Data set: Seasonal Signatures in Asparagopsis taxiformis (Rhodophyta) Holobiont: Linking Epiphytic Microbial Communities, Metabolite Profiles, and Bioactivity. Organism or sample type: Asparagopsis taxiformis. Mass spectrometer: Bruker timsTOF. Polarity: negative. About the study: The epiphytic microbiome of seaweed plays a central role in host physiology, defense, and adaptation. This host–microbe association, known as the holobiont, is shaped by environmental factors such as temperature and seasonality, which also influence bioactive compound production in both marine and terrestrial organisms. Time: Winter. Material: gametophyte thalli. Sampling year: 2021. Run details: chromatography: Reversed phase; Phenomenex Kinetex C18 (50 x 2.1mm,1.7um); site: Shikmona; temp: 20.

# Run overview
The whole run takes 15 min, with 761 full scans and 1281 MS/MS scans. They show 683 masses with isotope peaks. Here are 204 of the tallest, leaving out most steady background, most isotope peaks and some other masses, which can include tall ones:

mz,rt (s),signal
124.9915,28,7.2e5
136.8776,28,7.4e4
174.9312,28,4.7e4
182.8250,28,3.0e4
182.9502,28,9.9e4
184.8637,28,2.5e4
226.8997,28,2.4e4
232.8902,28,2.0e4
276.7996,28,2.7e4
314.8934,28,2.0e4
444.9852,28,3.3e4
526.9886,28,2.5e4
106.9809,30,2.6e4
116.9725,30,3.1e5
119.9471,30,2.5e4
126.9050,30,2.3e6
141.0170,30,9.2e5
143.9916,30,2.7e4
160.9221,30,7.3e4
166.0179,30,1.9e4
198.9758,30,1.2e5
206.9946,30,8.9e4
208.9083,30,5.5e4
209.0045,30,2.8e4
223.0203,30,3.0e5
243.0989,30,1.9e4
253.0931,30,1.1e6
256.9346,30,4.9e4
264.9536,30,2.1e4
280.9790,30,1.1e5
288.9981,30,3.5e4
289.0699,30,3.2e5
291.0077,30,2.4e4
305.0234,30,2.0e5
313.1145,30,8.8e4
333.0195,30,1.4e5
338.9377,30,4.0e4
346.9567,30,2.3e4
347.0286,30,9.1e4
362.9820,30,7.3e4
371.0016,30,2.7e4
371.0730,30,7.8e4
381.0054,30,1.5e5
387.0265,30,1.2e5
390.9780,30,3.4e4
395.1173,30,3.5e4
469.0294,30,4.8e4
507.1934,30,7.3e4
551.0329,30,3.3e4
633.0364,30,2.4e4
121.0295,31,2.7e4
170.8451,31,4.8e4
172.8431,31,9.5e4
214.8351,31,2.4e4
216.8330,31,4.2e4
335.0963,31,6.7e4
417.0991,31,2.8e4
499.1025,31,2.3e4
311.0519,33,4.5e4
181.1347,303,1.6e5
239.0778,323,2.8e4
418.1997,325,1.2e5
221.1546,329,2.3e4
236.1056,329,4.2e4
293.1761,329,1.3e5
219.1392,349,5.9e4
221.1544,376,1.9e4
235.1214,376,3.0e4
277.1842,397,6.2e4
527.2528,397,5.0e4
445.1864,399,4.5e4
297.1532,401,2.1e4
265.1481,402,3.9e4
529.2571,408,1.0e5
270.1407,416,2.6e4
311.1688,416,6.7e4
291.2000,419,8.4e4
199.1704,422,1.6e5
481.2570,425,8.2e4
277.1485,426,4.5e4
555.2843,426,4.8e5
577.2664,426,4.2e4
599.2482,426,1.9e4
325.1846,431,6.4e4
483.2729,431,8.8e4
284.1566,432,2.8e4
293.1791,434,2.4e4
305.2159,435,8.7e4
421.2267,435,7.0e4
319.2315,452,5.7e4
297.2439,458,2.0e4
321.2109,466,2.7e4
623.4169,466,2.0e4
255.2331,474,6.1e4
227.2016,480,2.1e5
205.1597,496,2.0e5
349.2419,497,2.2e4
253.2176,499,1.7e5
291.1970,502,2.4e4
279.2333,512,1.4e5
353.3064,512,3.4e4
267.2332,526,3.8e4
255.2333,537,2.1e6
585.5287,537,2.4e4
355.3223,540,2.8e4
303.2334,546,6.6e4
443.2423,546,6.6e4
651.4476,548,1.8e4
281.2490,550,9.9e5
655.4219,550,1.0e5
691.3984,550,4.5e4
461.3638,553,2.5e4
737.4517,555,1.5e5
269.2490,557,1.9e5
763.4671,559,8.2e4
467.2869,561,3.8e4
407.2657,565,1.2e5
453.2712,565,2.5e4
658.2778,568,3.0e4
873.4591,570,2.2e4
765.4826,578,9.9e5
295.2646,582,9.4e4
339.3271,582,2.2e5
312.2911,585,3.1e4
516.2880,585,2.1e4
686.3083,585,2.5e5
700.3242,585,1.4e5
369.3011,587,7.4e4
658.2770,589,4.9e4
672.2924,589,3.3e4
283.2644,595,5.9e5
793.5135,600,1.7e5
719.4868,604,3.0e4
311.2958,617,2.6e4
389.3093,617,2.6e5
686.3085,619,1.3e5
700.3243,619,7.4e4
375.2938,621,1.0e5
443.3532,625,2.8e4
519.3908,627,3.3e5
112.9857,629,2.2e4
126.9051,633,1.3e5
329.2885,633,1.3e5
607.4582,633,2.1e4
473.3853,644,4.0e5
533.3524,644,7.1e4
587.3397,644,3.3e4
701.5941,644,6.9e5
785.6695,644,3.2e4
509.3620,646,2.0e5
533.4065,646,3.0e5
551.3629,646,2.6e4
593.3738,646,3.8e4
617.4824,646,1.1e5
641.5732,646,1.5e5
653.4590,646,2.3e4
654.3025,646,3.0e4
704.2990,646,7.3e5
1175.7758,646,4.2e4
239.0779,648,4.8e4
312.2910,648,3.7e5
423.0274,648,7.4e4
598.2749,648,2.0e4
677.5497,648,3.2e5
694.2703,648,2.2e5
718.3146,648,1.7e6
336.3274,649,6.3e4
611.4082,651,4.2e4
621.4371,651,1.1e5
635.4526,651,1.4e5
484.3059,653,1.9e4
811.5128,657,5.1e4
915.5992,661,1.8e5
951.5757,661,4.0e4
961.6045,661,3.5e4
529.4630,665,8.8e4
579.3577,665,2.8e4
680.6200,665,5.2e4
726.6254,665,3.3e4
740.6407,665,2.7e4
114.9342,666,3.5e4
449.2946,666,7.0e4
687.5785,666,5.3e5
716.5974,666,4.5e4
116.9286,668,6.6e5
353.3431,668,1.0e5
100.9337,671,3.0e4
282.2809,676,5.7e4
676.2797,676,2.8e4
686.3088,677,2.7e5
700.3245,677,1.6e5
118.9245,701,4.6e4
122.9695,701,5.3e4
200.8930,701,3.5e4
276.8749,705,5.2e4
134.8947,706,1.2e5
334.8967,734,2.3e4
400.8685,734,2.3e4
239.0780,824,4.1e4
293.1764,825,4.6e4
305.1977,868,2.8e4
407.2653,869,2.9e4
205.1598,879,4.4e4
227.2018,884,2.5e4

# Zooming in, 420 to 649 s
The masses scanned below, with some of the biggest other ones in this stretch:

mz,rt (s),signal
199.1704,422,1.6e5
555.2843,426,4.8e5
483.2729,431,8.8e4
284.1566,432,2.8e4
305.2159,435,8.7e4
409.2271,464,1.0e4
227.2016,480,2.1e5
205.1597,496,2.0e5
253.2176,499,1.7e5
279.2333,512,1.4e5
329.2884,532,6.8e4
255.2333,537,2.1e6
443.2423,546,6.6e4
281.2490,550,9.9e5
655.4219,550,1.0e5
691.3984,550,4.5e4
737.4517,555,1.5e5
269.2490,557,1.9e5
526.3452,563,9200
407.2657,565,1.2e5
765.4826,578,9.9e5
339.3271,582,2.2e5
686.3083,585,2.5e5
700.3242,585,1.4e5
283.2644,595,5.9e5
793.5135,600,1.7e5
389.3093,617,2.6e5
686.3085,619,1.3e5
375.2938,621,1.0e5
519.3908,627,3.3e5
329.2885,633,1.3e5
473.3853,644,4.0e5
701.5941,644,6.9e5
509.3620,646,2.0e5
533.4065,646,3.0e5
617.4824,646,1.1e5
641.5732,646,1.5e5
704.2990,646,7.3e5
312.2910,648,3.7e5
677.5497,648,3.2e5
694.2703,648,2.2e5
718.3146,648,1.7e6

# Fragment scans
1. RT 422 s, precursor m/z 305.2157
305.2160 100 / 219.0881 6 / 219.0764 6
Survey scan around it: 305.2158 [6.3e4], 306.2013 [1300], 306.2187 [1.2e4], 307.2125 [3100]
Ion formula probably C16H33O3S-. May be an in-source fragment.

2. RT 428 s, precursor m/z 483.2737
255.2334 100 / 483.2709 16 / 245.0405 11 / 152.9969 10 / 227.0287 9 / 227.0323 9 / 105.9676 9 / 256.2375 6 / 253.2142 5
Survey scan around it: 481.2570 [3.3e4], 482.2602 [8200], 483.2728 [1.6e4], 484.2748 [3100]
Lipid: LPG 16:0 (C22H45O9P, [M-H]-).
Peaks:
- 152.9969 C3H6O5P-
- 227.0323 C6H12O7P-
- 255.2334 C16H31O2-
- 483.2709 precursor

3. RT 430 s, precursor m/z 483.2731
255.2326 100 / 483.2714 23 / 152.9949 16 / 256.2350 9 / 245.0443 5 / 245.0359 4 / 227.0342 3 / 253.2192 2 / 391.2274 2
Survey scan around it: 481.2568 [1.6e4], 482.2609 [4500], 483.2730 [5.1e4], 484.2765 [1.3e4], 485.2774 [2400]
Lipid: LPG 16:0 (C22H45O9P, [M-H]-). The spectrum gives chain length, not branching or attachment site.
Peaks:
- 245.0443 C6H14O8P-
- 255.2326 C16H31O2-
- 483.2714 precursor

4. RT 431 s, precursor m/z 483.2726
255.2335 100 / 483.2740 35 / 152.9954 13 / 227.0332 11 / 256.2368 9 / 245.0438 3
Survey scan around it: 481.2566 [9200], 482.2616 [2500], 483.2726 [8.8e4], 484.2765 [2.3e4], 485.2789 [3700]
Level 3: LPG 16:0 | C22H45O9P | [M-H]-. The spectrum gives chain length, not branching or attachment site.
Peaks:
- 152.9954 C3H6O5P-
- 227.0332 C6H12O7P-
- 255.2335 C16H31O2-
- 483.2740 precursor

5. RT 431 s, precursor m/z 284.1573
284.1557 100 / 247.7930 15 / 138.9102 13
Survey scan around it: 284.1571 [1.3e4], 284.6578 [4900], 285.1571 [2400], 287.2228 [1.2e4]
Reads as multiply charged ion. This ion alone may not settle the call.

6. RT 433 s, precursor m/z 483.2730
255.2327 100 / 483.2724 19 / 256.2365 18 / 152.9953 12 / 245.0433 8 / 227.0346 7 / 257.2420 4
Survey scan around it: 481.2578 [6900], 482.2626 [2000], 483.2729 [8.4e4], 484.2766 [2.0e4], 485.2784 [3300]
[M-H]- of LPG 16:0, C22H45O9P (rule-based lipid annotation).
Peaks:
- 152.9953 C3H6O5P-
- 245.0433 C6H14O8P-
- 255.2327 C16H31O2-
- 483.2724 precursor

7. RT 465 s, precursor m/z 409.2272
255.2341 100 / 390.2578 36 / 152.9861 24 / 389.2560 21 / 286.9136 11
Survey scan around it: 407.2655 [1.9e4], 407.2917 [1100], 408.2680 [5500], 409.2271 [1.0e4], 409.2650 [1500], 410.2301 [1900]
Ion formula probably C19H37O7S-.
Peaks:
- 152.9861 C3H5O5S-
- 255.2341 C16H31O2-

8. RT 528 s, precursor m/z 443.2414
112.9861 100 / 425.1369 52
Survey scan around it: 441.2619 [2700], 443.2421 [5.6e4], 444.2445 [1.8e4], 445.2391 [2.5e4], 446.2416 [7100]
Ion formula probably C20H40ClO8-. This ion alone may not settle the call. Much of the strong signal is not assigned to this ion.

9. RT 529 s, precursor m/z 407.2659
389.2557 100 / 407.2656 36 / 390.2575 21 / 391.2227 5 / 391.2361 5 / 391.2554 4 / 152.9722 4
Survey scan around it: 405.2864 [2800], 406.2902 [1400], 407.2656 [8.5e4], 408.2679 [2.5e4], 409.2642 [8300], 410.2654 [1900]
Ion formula probably C20H39O8-. This scan alone may not settle the call.
Peaks:
- 389.2557 C20H37O7- loss of H2O
- 407.2656 precursor

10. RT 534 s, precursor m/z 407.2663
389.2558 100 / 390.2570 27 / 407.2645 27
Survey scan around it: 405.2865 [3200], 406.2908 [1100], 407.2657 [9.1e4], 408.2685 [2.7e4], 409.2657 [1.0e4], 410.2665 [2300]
Ion formula probably C20H39O8-. This scan alone may not settle the call.
Peaks:
- 389.2558 C20H37O7- loss of H2O
- 407.2645 precursor

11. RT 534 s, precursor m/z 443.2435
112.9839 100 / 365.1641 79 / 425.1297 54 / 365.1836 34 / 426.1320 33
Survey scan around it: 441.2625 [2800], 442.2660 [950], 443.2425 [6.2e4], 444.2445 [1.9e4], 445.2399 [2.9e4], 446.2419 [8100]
The ion is C26H35O6-. This scan alone may not settle the call. Much of the strong signal is not assigned to this ion.

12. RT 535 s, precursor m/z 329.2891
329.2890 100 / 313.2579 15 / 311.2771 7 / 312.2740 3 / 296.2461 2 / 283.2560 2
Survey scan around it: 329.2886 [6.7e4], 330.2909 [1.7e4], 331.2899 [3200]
Ion formula probably C20H41OS-. This scan alone may not settle the call.
Peaks:
- 311.2771 C20H39S- loss of H2O
- 313.2579 C19H37OS- loss of CH4
- 329.2890 precursor

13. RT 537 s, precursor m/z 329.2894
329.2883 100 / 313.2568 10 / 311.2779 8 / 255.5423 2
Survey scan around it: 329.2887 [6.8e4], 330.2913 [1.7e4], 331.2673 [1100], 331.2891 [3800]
Ion formula probably C20H41OS-. This scan alone may not settle the call.
Peaks:
- 311.2779 C20H39S- loss of H2O
- 313.2568 C19H37OS- loss of CH4
- 329.2883 precursor

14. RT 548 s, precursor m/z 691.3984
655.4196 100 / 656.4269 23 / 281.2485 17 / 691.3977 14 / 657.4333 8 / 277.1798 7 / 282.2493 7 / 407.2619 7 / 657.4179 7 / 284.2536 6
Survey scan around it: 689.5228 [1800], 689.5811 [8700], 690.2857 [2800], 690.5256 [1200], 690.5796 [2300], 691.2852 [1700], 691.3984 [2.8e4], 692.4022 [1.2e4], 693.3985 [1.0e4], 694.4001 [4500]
Ion C39H60ClO8-, likely [M+Cl]- of C39H60O8; structure open. This ion alone may not settle the call.
Peaks:
- 281.2485 C18H33O2-
- 655.4196 C39H59O8- loss of HCl
- 691.3977 precursor

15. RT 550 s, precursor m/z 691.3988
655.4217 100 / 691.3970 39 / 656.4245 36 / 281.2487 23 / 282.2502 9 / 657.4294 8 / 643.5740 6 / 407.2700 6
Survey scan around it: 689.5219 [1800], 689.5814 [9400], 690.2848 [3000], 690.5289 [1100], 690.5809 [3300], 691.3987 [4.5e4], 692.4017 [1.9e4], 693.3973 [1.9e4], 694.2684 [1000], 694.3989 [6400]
Ion C39H60ClO8-, likely [M+Cl]- of C39H60O8; structure open. Likely class: Benzene and substituted derivatives. This ion alone may not settle the call.
Peaks:
- 281.2487 C18H33O2-
- 655.4217 C39H59O8- loss of HCl
- 691.3970 precursor

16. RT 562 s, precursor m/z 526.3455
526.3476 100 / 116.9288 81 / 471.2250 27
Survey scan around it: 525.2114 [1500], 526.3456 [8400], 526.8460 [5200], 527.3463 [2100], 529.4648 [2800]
Reads as multiply charged ion. This ion alone may not settle the call.

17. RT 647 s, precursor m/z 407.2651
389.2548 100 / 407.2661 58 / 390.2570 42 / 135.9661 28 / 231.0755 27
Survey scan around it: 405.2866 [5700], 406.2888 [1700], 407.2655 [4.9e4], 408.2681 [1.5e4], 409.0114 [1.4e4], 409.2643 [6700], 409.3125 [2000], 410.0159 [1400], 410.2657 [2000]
Ion formula probably C20H39O8-.
Candidates for C19H38O6 [M+HCOO]-, with the chance of each:
- 0.10 2-(hydroxymethyl)-6-tridecoxyoxane-3,4,5-triol, CCCCCCCCCCCCCOC1OC(CO)C(O)C(O)C1O
- 0.90 something else
Peaks:
- 389.2548 C20H37O7- loss of H2O
- 407.2661 precursor

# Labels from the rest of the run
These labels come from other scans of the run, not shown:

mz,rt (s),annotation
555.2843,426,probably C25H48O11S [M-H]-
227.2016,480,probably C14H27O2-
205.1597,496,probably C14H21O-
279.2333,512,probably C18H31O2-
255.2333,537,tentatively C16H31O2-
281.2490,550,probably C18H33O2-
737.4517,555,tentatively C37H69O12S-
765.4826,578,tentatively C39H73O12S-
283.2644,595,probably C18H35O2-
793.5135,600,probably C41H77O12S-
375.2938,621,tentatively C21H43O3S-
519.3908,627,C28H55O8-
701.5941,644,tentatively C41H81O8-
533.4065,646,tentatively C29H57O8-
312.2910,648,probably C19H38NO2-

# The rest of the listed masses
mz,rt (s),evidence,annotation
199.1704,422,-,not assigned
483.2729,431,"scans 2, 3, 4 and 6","LPG 16:0, C22H45O9P [M-H]-"
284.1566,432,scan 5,probably a multiply charged ion
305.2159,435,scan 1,tentatively C16H33O3S-
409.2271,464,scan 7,tentatively C19H37O7S-
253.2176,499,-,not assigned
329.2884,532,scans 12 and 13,tentatively C20H41OS-
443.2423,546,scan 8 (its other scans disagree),tentatively C20H40ClO8- (the spectrum may be mixed)
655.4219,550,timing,probably [M-H]- of the molecule that gives 691.3984 (C39H60O8)
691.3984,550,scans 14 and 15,probably C39H60O8 [M+Cl]-
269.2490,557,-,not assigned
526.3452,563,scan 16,probably a multiply charged ion
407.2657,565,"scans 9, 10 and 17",tentatively C20H39O8-
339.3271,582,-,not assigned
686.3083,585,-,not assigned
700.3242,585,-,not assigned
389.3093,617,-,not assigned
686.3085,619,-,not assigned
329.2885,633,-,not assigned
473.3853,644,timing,probably [M-H]- of the molecule that gives 533.4065 (tentatively C27H54O6)
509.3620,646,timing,probably [M+Cl]- of the molecule that gives 533.4065 (tentatively C27H54O6)
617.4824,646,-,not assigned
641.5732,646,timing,probably [M-H]- of the molecule that gives 701.5941 (tentatively C39H78O6)
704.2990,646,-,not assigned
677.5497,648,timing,probably [M+Cl]- of the molecule that gives 701.5941 (tentatively C39H78O6)
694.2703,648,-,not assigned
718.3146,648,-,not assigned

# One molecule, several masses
- At 550 s, 2 masses probably come from one molecule, C39H60O8: 691.3984 [M+Cl]- and 655.4219 [M-H]-.
- At 644 s, 3 masses probably come from one molecule, C39H78O6: 701.5941 [M+CH3COO]-, 641.5732 [M-H]- and 677.5497 [M+Cl]-.
- At 646 s, 3 masses probably come from one molecule, C27H54O6: 533.4065 [M+CH3COO]-, 473.3853 [M-H]- and 509.3620 [M+Cl]-.